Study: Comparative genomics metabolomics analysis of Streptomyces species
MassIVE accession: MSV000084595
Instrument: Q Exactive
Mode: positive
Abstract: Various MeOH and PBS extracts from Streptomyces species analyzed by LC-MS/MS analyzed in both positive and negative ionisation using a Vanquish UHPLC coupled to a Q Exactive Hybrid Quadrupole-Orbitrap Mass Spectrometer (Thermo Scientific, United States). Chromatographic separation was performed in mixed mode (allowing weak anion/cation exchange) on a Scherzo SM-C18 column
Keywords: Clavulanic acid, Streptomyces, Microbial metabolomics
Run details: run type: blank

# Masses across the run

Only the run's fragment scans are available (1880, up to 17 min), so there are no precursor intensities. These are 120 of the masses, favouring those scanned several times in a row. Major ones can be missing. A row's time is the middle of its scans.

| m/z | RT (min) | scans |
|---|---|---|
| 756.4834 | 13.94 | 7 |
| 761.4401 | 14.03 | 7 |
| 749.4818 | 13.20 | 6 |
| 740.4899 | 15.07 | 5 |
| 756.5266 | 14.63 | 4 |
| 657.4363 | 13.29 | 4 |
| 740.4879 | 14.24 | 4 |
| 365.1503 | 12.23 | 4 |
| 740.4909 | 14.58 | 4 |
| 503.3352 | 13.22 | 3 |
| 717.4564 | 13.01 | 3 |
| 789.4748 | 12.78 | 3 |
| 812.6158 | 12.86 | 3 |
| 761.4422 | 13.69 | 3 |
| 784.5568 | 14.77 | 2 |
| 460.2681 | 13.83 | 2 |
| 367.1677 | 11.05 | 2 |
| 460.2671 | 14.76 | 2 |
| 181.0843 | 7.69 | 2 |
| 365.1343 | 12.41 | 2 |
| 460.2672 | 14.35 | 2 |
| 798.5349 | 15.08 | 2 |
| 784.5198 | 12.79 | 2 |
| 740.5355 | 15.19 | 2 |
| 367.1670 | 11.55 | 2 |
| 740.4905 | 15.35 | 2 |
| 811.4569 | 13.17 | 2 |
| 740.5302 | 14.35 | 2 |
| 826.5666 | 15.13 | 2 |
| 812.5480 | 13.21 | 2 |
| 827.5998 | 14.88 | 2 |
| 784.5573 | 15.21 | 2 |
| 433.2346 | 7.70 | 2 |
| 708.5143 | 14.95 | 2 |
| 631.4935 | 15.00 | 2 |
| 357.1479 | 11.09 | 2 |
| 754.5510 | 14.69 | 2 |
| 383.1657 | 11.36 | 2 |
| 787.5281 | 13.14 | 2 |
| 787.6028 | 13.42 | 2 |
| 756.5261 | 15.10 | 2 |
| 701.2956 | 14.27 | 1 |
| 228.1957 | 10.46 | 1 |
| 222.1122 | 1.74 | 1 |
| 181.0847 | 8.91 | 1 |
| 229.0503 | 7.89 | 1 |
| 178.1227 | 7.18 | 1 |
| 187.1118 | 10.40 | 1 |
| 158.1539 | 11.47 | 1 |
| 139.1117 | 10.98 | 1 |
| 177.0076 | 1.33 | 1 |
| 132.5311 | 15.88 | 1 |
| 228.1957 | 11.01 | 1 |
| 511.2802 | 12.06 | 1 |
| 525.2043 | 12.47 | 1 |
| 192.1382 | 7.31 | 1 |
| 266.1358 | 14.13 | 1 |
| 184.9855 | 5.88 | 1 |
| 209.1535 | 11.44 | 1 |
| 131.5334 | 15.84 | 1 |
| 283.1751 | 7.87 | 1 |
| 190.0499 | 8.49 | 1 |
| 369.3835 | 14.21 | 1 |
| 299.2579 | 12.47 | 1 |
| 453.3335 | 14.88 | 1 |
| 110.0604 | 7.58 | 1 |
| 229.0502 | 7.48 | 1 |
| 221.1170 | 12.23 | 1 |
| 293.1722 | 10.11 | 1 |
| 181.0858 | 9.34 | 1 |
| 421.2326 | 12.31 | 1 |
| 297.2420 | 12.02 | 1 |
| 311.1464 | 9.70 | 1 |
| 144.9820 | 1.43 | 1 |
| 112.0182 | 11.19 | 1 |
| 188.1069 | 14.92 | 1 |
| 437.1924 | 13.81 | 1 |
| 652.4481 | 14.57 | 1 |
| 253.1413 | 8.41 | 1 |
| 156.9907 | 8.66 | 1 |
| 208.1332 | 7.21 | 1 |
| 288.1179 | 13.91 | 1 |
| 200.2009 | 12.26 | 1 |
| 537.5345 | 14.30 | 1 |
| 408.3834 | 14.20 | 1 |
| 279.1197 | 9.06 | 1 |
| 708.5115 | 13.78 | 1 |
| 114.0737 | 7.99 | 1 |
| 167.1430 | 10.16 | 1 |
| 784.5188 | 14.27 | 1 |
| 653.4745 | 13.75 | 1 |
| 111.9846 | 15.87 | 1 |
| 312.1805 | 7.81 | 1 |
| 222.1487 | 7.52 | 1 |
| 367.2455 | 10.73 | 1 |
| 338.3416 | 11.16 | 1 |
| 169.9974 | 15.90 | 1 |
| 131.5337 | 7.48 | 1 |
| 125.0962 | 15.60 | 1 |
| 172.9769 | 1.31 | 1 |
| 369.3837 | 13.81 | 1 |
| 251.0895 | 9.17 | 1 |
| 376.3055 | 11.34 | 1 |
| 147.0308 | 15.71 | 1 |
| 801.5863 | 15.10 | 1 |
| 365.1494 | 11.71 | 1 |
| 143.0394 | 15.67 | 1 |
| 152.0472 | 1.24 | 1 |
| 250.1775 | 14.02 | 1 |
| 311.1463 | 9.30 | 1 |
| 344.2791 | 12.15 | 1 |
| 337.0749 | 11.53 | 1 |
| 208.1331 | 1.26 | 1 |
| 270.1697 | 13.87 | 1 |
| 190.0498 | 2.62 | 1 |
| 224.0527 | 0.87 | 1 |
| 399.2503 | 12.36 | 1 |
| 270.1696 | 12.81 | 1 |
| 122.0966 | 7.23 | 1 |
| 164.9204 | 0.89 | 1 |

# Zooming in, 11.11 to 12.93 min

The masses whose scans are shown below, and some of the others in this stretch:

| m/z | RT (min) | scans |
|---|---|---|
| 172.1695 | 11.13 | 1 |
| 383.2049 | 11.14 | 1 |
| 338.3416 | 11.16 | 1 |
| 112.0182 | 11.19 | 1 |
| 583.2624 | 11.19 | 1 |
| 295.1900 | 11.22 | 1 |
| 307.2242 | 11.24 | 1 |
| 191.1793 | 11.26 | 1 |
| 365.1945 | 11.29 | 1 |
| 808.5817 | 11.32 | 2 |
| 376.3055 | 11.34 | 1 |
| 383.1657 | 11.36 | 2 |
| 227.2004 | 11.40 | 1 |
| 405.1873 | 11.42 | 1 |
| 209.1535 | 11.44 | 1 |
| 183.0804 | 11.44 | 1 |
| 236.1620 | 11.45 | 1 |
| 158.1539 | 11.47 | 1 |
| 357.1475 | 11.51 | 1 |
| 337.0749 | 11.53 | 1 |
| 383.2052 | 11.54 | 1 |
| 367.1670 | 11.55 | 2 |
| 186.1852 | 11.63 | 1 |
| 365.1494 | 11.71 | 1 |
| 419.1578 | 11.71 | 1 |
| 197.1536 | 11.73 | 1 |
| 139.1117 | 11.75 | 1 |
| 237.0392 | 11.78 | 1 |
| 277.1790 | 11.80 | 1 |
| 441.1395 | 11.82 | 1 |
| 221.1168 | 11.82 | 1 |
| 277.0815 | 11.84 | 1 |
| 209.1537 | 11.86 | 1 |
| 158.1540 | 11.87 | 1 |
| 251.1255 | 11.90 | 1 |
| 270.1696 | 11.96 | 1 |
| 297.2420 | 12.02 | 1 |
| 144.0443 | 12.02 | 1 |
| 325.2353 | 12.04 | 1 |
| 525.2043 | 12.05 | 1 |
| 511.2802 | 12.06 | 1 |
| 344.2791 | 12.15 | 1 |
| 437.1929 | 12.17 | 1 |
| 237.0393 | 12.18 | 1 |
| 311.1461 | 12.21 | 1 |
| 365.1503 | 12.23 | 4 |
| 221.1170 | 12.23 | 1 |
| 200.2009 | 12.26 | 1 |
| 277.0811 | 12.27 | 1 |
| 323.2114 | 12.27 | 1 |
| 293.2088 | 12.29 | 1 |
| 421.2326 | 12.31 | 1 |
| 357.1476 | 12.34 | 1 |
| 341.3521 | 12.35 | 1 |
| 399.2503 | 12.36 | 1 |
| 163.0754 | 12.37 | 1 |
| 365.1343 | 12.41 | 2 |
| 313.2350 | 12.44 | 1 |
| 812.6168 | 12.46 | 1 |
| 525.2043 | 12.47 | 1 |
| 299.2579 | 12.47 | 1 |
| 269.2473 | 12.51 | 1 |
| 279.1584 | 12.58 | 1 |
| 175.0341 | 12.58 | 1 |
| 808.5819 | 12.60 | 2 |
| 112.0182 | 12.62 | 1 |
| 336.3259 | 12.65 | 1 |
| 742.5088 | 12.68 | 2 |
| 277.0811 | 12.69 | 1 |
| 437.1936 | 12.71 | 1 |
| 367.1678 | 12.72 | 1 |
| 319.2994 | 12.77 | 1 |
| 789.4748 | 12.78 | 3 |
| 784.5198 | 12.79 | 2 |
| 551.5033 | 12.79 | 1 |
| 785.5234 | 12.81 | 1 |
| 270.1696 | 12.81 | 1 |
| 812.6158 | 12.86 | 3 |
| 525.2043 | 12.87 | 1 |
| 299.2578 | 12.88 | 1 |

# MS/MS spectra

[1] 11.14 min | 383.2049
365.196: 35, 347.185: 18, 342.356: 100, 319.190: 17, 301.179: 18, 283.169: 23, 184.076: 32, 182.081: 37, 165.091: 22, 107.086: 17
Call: Losses from the precursor: H2O to 365.196, 2 H2O to 347.185, CH2O2 + H2O to 319.190. By mass alone: 107.086 C8H11+. No confident formula. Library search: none.

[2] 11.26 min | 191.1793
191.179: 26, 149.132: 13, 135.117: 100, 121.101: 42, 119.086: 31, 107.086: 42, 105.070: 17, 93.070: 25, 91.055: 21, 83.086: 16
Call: Composition C14H23+; not identified further. Estimated probability 1.00.
Peak assignments: 83.086 C6H11+ | 91.055 C7H7+ | 93.070 C7H9+ (loss of C7H14) | 105.070 C8H9+ (loss of C6H14) | 107.086 C8H11+ (loss of C6H12) | 119.086 C9H11+ (loss of C5H12) | 121.101 C9H13+ (loss of C5H10) | 135.117 C10H15+ (loss of C4H8) | 149.132 C11H17+ (loss of C3H6) | 191.179 precursor

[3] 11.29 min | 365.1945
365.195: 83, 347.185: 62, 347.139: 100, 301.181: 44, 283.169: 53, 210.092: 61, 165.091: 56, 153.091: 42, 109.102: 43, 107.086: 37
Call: Ion formula probably C20H29O6+. Estimated probability 0.83.
Peak assignments: 107.086 C8H11+ | 109.102 C8H13+ | 153.091 C9H13O2+ | 165.091 C10H13O2+ | 301.181 C19H25O3+ (loss of CH2O2 + H2O) | 347.185 C20H27O5+ (loss of H2O) | 365.195 precursor

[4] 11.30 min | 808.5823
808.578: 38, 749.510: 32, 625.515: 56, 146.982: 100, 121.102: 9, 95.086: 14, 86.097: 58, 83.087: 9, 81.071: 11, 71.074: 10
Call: Likely formula C44H84NO8P ([M+Na]+, ion C44H84NNaO8P+). Estimated probability 0.71. Class: Glycerophospholipids.
Peak assignments: 81.071 C6H9+ | 83.087 C6H11+ | 86.097 C5H12N+ | 95.086 C7H11+ | 121.102 C9H13+ | 146.982 C2H5NaO4P+ | 749.510 C41H75NaO8P+ (loss of C3H9N) | 808.578 precursor

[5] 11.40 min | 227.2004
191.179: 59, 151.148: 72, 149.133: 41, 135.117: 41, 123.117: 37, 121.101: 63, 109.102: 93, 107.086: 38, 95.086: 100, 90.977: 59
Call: Composition C14H27O2+; not identified further. Estimated probability 1.00.
Peak assignments: 95.086 C7H11+ | 107.086 C8H11+ | 109.102 C8H13+ | 121.101 C9H13+ | 123.117 C9H15+ | 149.133 C11H17+ | 151.148 C11H19+ (loss of C3H8O2) | 191.179 C14H23+ (loss of 2 H2O)

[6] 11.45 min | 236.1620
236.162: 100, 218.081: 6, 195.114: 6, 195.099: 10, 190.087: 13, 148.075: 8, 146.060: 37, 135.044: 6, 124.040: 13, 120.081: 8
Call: No confident formula. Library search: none.

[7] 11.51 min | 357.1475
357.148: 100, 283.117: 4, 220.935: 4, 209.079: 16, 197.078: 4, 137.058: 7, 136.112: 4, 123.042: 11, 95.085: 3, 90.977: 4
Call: By mass alone: 136.112 C9H14N+, 95.085 C7H11+. No confident formula. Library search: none.

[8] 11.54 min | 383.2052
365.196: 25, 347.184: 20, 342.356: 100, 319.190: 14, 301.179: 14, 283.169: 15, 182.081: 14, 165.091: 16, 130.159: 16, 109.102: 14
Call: Losses from the precursor: H2O to 365.196, 2 H2O to 347.184, CH2O2 + H2O to 319.190. By mass alone: 130.159 C8H20N+, 109.102 C8H13+. No confident formula. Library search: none.

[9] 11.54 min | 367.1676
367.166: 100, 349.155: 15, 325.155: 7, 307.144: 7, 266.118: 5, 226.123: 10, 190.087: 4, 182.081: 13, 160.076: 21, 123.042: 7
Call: Ion formula probably C21H23N2O4+. Estimated probability 0.80.
Peak assignments: 160.076 C10H10NO+ | 182.081 C9H12NO3+ | 190.087 C11H12NO2+ | 226.123 C15H16NO+ | 266.118 C17H16NO2+ | 307.144 C19H19N2O2+ (loss of C2H4O2) | 325.155 C19H21N2O3+ (loss of C2H2O) | 349.155 C21H21N2O3+ (loss of H2O) | 367.166 precursor

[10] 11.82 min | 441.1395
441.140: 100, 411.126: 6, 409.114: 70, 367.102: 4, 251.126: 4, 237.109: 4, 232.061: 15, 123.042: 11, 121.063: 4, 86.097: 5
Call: Losses from the precursor: CH4O to 409.114. By mass alone: 86.097 C5H12N+. Formula candidates: C17H27N2NaO8P+, score 0.50. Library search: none.

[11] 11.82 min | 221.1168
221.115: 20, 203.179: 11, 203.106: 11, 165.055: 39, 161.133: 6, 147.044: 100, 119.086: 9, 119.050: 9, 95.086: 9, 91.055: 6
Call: Composition C13H17O3+; not identified further. Estimated probability 1.00.
Peak assignments: 91.055 C7H7+ | 95.086 C7H11+ | 119.050 C8H7O+ | 119.086 C9H11+ | 147.044 C9H7O2+ (loss of C4H10O) | 165.055 C9H9O3+ (loss of C4H8)

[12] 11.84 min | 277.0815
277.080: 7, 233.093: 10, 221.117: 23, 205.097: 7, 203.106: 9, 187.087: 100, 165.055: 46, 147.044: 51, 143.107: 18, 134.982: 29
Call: Likely formula C9H19O6P ([M+Na]+, ion C9H19NaO6P+). This scan alone may not settle the call. Estimated probability 0.74.
Peak assignments: 134.982 CH5NaO4P+ | 143.107 C8H15O2+ | 147.044 C9H7O2+ | 165.055 C9H9O3+ | 205.097 C7H19NaO3P+ (loss of C2O3) | 233.093 C8H19NaO4P+ (loss of CO2) | 277.080 precursor

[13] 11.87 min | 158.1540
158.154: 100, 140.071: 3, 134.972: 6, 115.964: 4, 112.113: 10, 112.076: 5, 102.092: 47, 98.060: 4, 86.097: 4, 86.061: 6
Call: Likely formula C9H19NO ([M+H]+, ion C9H20NO+). Estimated probability 0.84.
Peak assignments: 86.061 C4H8NO+ (loss of C5H12) | 86.097 C5H12N+ (loss of C4H8O) | 102.092 C5H12NO+ (loss of C4H8) | 112.113 C7H14N+ (loss of C2H6O) | 158.154 precursor

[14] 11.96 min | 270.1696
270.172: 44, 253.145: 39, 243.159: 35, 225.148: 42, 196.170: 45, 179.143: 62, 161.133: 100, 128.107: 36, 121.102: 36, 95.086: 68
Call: Composition C14H24NO4+; not identified further. Estimated probability 1.00.
Peak assignments: 95.086 C7H11+ | 121.102 C9H13+ | 161.133 C12H17+ | 179.143 C12H19O+ (loss of C2H5NO3) | 196.170 C12H22NO+ (loss of C2H2O3) | 243.159 C13H23O4+ (loss of HCN) | 253.145 C14H21O4+ (loss of NH3) | 270.172 precursor

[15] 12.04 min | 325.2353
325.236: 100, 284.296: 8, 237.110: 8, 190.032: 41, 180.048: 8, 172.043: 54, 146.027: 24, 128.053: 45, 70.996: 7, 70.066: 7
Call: By mass alone: 70.066 C4H8N+. No confident formula. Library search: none.

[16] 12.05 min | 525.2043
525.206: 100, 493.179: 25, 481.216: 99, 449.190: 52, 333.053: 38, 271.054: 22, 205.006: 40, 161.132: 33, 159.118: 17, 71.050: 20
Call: Losses from the precursor: CH4O to 493.179, CO2 to 481.216. By mass alone: 161.132 C12H17+, 159.118 C12H15+, 71.050 C4H7O+. No confident formula. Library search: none.

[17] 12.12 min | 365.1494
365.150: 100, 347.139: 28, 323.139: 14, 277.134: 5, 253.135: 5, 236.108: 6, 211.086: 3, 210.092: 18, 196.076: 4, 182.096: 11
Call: Likely formula C21H20N2O4 ([M+H]+, ion C21H21N2O4+). Estimated probability 0.88.
Peak assignments: 182.096 C13H12N+ | 196.076 C13H10NO+ | 210.092 C14H12NO+ | 211.086 C13H11N2O+ | 236.108 C16H14NO+ | 253.135 C16H17N2O+ | 277.134 C18H17N2O+ (loss of C3H4O3) | 323.139 C19H19N2O3+ (loss of C2H2O) | 347.139 C21H19N2O3+ (loss of H2O) | 365.150 precursor

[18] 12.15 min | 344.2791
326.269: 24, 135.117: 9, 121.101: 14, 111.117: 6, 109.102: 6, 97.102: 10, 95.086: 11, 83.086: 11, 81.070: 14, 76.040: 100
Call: Composition C19H38NO4+; not identified further. Estimated probability 1.00. Class: Carboxylic acids and derivatives.
Peak assignments: 76.040 C2H6NO2+ | 81.070 C6H9+ | 83.086 C6H11+ | 95.086 C7H11+ | 97.102 C7H13+ | 109.102 C8H13+ | 111.117 C8H15+ | 121.101 C9H13+ | 135.117 C10H15+ | 326.269 C19H36NO3+ (loss of H2O)

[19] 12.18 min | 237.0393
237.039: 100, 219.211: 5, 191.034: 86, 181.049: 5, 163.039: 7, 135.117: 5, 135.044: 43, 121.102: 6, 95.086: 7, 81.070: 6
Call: Tentatively 6-Methoxy-8-hydroxyisocoumarin-3-carboxylic acid, COc1cc(O)c2c(=O)oc(C(=O)O)cc2c1 or a related isomer (C11H8O6, [M+H]+). Estimated probability 0.50.
Ranked candidates for C11H8O6 [M+H]+: 6-Methoxy-8-hydroxyisocoumarin-3-carboxylic acid, COc1cc(O)c2c(=O)oc(C(=O)O)cc2c1 0.22 | not listed 0.78
Peak assignments: 135.044 C8H7O2+ | 163.039 C9H7O3+ (loss of C2H2O3) | 181.049 C9H9O4+ (loss of C2O2) | 191.034 C10H7O4+ (loss of CH2O2) | 237.039 precursor

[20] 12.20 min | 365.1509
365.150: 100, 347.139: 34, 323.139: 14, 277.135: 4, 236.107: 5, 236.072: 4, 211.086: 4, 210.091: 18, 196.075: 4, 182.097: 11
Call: Likely formula C21H20N2O4 ([M+H]+, ion C21H21N2O4+). Estimated probability 0.88.
Peak assignments: 182.097 C13H12N+ | 196.075 C13H10NO+ | 210.091 C14H12NO+ | 211.086 C13H11N2O+ | 236.072 C15H10NO2+ | 236.107 C16H14NO+ | 323.139 C19H19N2O3+ (loss of C2H2O) | 347.139 C21H19N2O3+ (loss of H2O) | 365.150 precursor

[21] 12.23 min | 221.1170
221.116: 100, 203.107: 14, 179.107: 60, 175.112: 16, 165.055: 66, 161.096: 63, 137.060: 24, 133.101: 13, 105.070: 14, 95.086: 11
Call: Likely formula C13H16O3 ([M+H]+, ion C13H17O3+). Estimated probability 0.79.
Ranked candidates for C13H16O3 [M+H]+: CC(=O)C=CC12OC1(C)C=CC(=O)C2(C)C 0.29 | 7-tert-butyl-1-oxaspiro[4.5]deca-6,9-diene-2,8-dione, CC(C)(C)C1=CC2(C=CC1=O)CCC(=O)O2 0.05 | not listed 0.66
Peak assignments: 95.086 C7H11+ | 105.070 C8H9+ | 133.101 C10H13+ (loss of C3H4O3) | 137.060 C8H9O2+ (loss of C5H8O) | 161.096 C11H13O+ (loss of C2H4O2) | 165.055 C9H9O3+ (loss of C4H8) | 175.112 C12H15O+ (loss of CH2O2) | 179.107 C11H15O2+ (loss of C2H2O) | 203.107 C13H15O2+ (loss of H2O) | 221.116 precursor

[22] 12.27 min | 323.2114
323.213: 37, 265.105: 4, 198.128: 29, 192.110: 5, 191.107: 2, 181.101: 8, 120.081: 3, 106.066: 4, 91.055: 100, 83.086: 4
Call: Likely formula C21H26N2O ([M+H]+, ion C21H27N2O+). Estimated probability 0.97. Class: Benzene and substituted derivatives.
Ranked candidates for C21H26N2O [M+H]+: 3-Cyclohexyl-1,1-dibenzylurea, O=C(NC1CCCCC1)N(Cc1ccccc1)Cc1ccccc1 0.19 | not listed 0.81
Peak assignments: 91.055 C7H7+ | 106.066 C7H8N+ | 181.101 C14H13+ | 198.128 C14H16N+ | 323.213 precursor

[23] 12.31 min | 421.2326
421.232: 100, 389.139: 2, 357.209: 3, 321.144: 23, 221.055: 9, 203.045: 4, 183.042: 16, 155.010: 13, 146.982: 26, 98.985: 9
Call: Level 3: C18H39O7P | [M+Na]+ | Tri(butoxyethyl)phosphate or isomer | CCCCOCCOP(=O)(OCCOCCCC)OCCOCCCC. Compound class: Organic acids and derivatives > Organic phosphoric acids and derivatives.
Peak assignments: 146.982 C2H5NaO4P+ | 203.045 C6H13NaO4P+ | 221.055 C6H15NaO5P+ | 321.144 C12H27NaO6P+ | 421.232 precursor

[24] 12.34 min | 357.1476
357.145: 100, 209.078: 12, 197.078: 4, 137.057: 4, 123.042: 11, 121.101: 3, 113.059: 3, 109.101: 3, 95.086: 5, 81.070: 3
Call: By mass alone: 121.101 C9H13+, 109.101 C8H13+, 95.086 C7H11+, 81.070 C6H9+. No confident formula. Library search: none.

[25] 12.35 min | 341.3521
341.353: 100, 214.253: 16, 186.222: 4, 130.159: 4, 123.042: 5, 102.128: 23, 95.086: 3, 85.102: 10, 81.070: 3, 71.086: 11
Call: Ion formula probably C21H45N2O+. Estimated probability 0.87.
Peak assignments: 71.086 C5H11+ | 81.070 C6H9+ | 85.102 C6H13+ | 95.086 C7H11+ | 102.128 C6H16N+ | 130.159 C8H20N+ | 186.222 C12H28N+ | 214.253 C14H32N+ | 341.353 precursor

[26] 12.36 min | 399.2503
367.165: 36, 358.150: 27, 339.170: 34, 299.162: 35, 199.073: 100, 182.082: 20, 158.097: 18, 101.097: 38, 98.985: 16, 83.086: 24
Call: Elutes with scan 23, and the two masses fit one molecule, C18H39O7P, as [M+Na]+ there and [M+H]+ here. [M+H]+ of C18H39O7P; best candidate, uncertain: Tri(butoxyethyl)phosphate, CCCCOCCOP(=O)(OCCOCCCC)OCCOCCCC. Estimated probability 0.58. Class: Organic phosphoric acids and derivatives.
Ranked candidates for C18H39O7P [M+H]+: Tri(butoxyethyl)phosphate, CCCCOCCOP(=O)(OCCOCCCC)OCCOCCCC 0.63 | tris[1-(2-methylpropoxy)ethyl] phosphate, CC(C)COC(C)OP(=O)(OC(C)OCC(C)C)OC(C)OCC(C)C 0.15 | not listed 0.22
Peak assignments: 83.086 C6H11+ | 98.985 H4O4P+ | 101.097 C6H13O+ | 199.073 C6H16O5P+ | 299.162 C12H28O6P+

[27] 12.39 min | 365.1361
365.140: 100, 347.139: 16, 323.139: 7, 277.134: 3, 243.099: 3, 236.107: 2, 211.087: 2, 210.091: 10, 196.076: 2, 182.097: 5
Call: No confident formula. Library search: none.

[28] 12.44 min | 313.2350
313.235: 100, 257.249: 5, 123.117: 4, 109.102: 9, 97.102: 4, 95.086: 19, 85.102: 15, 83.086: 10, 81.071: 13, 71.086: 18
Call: Likely formula C16H34O4 ([M+Na]+, ion C16H34NaO4+). Estimated probability 0.85. Class: Organooxygen compounds. This ion alone may not settle the call.
Peak assignments: 71.086 C5H11+ | 81.071 C6H9+ | 83.086 C6H11+ | 85.102 C6H13+ | 95.086 C7H11+ | 97.102 C7H13+ | 109.102 C8H13+ | 123.117 C9H15+ | 313.235 precursor

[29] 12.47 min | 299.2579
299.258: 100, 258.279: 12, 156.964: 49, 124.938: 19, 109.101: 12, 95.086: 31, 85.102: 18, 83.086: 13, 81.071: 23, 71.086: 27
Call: Composition C18H35O3+; not identified further. Estimated probability 0.97.
Peak assignments: 71.086 C5H11+ | 81.071 C6H9+ | 83.086 C6H11+ | 85.102 C6H13+ | 95.086 C7H11+ | 109.101 C8H13+ | 299.258 precursor

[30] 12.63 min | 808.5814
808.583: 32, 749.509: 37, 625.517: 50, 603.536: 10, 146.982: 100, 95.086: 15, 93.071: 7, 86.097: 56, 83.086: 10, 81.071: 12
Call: Likely formula C44H84NO8P ([M+Na]+, ion C44H84NNaO8P+). Estimated probability 0.71. Class: Glycerophospholipids.
Peak assignments: 81.071 C6H9+ | 83.086 C6H11+ | 86.097 C5H12N+ | 93.071 C7H9+ | 95.086 C7H11+ | 146.982 C2H5NaO4P+ | 603.536 C39H71O4+ | 749.509 C41H75NaO8P+ (loss of C3H9N) | 808.583 precursor

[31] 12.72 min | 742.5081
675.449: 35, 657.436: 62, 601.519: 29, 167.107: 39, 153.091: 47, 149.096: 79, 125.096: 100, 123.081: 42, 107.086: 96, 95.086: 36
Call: [M+NH4]+ of C40H68O11; best candidate, uncertain: Nigericin, COC1CC(CC2CCC(C)C(C(C)C(=O)O)O2)OC2(OC(C)(C3CCC(C)(C4OC(C5OC(O)(CO)C(C)CC5C)CC4C)O3)CC2C)C1C. Estimated probability 0.52.
Ranked candidates for C40H68O11 [M+NH4]+: Nigericin, COC1CC(CC2CCC(C)C(C(C)C(=O)O)O2)OC2(OC(C)(C3CCC(C)(C4OC(C5OC(O)(CO)C(C)CC5C)CC4C)O3)CC2C)C1C 0.52 | Abierixin, COC1CC(CC(O)CCC(C)C=C(C)C(=O)O)OC2(OC(C)(C3CCC(C)(C4OC(C5OC(O)(CO)C(C)CC5C)CC4C)O3)CC2C)C1C 0.12 | CC1CC(C)C(O)(CO)OC1C1CC(C)C(C2(C)CCC(C3(C)CC(C)C4(OC(CC5CCC(C)C(C(C)C(=O)O)O5)CC(CO)C4C)O3)O2)O1 0.04 | not listed 0.32
Peak assignments: 95.086 C7H11+ | 107.086 C8H11+ | 123.081 C8H11O+ | 125.096 C8H13O+ | 149.096 C10H13O+ | 153.091 C9H13O2+ | 167.107 C10H15O2+ | 601.519 C39H69O4+ | 657.436 C39H61O8+ | 675.449 C39H63O9+

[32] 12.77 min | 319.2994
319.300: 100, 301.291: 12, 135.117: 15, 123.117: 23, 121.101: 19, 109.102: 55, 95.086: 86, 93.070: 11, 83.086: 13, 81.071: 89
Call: Composition C22H39O+; not identified further. Estimated probability 1.00. Class: Fatty Acyls.
Peak assignments: 81.071 C6H9+ | 83.086 C6H11+ | 93.070 C7H9+ | 95.086 C7H11+ | 109.102 C8H13+ | 121.101 C9H13+ | 123.117 C9H15+ | 135.117 C10H15+ | 301.291 C22H37+ (loss of H2O) | 319.300 precursor

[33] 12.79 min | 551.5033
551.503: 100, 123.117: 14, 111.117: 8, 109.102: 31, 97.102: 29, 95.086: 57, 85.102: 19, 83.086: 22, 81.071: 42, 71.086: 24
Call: Ion formula probably C35H67O4+. Estimated probability 0.70. Class: Glycerolipids.
Peak assignments: 71.086 C5H11+ | 81.071 C6H9+ | 83.086 C6H11+ | 85.102 C6H13+ | 95.086 C7H11+ | 97.102 C7H13+ | 109.102 C8H13+ | 111.117 C8H15+ | 123.117 C9H15+ | 551.503 precursor

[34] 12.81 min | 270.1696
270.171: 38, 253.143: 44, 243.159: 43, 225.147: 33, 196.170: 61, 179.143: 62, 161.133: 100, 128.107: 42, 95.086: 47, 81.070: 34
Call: Composition C14H24NO4+; not identified further. Estimated probability 1.00.
Peak assignments: 81.070 C6H9+ | 95.086 C7H11+ | 161.133 C12H17+ | 179.143 C12H19O+ (loss of C2H5NO3) | 196.170 C12H22NO+ (loss of C2H2O3) | 243.159 C13H23O4+ (loss of HCN) | 253.143 C14H21O4+ (loss of NH3) | 270.171 precursor

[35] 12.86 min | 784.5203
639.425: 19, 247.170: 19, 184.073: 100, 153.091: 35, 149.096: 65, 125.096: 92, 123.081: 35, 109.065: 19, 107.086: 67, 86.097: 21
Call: By mass alone: 149.096 C10H13O+, 125.096 C8H13O+, 123.081 C8H11O+, 109.065 C7H9O+, 107.086 C8H11+, 86.097 C5H12N+. No confident formula. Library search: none.

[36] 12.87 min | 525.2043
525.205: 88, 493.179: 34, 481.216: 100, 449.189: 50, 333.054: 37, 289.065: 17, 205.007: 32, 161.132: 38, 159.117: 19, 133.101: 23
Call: Losses from the precursor: CH4O to 493.179, CO2 to 481.216. By mass alone: 161.132 C12H17+, 159.117 C12H15+, 133.101 C10H13+. No confident formula. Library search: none.

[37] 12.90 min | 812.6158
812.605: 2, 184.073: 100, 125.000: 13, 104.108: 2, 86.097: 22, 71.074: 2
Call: [M+H]+ of PC 38:3, C46H86NO8P (rule-based lipid annotation).
Peak assignments: 86.097 C5H12N+ | 125.000 C2H6O4P+ | 184.073 C5H15NO4P+

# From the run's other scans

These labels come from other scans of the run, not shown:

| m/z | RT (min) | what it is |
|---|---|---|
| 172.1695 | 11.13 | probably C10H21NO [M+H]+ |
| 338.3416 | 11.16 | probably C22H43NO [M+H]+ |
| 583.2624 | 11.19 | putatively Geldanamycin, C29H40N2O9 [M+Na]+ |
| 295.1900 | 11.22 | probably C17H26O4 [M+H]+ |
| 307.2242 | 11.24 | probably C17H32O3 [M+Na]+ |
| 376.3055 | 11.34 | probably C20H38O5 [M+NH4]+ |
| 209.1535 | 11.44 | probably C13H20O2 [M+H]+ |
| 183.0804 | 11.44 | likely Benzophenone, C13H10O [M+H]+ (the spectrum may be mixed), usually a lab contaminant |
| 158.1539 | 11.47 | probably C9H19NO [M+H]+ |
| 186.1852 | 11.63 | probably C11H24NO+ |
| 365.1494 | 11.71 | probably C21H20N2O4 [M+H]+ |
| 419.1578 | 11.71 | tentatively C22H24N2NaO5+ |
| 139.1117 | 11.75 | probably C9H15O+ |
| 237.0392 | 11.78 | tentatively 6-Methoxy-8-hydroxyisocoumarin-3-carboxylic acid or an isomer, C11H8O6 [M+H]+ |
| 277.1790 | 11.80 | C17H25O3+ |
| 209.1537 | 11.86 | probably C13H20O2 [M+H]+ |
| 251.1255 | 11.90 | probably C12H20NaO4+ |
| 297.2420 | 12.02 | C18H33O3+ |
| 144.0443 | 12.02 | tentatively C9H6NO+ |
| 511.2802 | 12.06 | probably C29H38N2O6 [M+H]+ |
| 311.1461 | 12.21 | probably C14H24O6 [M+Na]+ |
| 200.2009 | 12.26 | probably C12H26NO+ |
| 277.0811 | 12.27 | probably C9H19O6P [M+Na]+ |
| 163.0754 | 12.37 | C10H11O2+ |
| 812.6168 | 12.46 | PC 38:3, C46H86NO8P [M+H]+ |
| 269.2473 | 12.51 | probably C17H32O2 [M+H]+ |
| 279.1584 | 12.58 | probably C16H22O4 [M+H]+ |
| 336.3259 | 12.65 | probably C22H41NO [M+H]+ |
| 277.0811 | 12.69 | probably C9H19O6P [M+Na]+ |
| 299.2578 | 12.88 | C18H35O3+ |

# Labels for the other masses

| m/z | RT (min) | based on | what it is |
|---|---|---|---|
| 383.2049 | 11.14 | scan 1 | unknown |
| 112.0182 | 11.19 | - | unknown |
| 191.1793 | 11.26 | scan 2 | C14H23+ |
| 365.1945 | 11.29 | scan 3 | tentatively C20H29O6+ |
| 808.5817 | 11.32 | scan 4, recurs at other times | probably C44H84NO8P [M+Na]+ (perhaps background, or a peak's tail) |
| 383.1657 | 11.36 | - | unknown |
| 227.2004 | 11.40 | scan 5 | C14H27O2+ |
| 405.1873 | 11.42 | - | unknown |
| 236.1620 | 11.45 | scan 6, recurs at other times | unknown (perhaps background, or a peak's tail) |
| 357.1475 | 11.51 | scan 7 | unknown |
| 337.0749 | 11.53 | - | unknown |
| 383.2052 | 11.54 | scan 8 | unknown |
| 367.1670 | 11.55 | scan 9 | tentatively C21H23N2O4+ |
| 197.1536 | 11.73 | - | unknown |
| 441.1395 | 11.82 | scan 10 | unknown |
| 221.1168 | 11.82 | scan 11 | C13H17O3+ |
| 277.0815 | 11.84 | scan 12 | probably C9H19O6P [M+Na]+ |
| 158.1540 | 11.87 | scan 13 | probably C9H19NO [M+H]+ |
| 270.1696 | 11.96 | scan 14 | C14H24NO4+ |
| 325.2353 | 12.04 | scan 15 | unknown |
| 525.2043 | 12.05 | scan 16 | unknown |
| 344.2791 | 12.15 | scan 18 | C19H38NO4+ |
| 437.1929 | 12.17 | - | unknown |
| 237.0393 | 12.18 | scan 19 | tentatively 6-Methoxy-8-hydroxyisocoumarin-3-carboxylic acid or an isomer, C11H8O6 [M+H]+ |
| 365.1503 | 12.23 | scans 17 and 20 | probably C21H20N2O4 [M+H]+ |
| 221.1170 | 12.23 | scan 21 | probably C13H16O3 [M+H]+ |
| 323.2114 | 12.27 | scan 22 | probably C21H26N2O [M+H]+ |
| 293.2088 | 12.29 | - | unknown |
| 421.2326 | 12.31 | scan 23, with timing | probably [M+Na]+ of the molecule that gives 399.2503 (tentatively Tri(butoxyethyl)phosphate), usually a lab contaminant |
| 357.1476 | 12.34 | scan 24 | unknown |
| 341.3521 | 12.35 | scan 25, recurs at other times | tentatively C21H45N2O+ (perhaps background, or a peak's tail) |
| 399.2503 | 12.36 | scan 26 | tentatively Tri(butoxyethyl)phosphate, C18H39O7P [M+H]+, usually a lab contaminant |
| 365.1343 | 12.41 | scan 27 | unknown |
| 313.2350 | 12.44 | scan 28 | probably C16H34O4 [M+Na]+ |
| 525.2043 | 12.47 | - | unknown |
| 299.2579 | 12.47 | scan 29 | C18H35O3+ |
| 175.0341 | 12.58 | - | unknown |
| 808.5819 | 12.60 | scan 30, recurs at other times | probably C44H84NO8P [M+Na]+ (perhaps background, or a peak's tail) |
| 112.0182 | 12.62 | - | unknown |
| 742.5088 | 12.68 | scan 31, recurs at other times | tentatively Nigericin, C40H68O11 [M+NH4]+ (perhaps background, or a peak's tail) |
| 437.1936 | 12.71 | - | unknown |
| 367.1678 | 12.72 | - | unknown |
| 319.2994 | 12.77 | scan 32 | C22H39O+ |
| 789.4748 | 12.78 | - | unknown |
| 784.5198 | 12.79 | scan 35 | unknown |
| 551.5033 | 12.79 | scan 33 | tentatively C35H67O4+ |
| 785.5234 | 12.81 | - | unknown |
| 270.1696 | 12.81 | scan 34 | C14H24NO4+ |
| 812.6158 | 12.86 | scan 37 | PC 38:3, C46H86NO8P [M+H]+ |
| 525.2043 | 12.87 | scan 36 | unknown |

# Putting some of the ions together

- At 12.36 min, 2 masses probably come from one molecule, tentatively Tri(butoxyethyl)phosphate (C18H39O7P), usually a lab contaminant: 399.2503 [M+H]+ and 421.2326 [M+Na]+.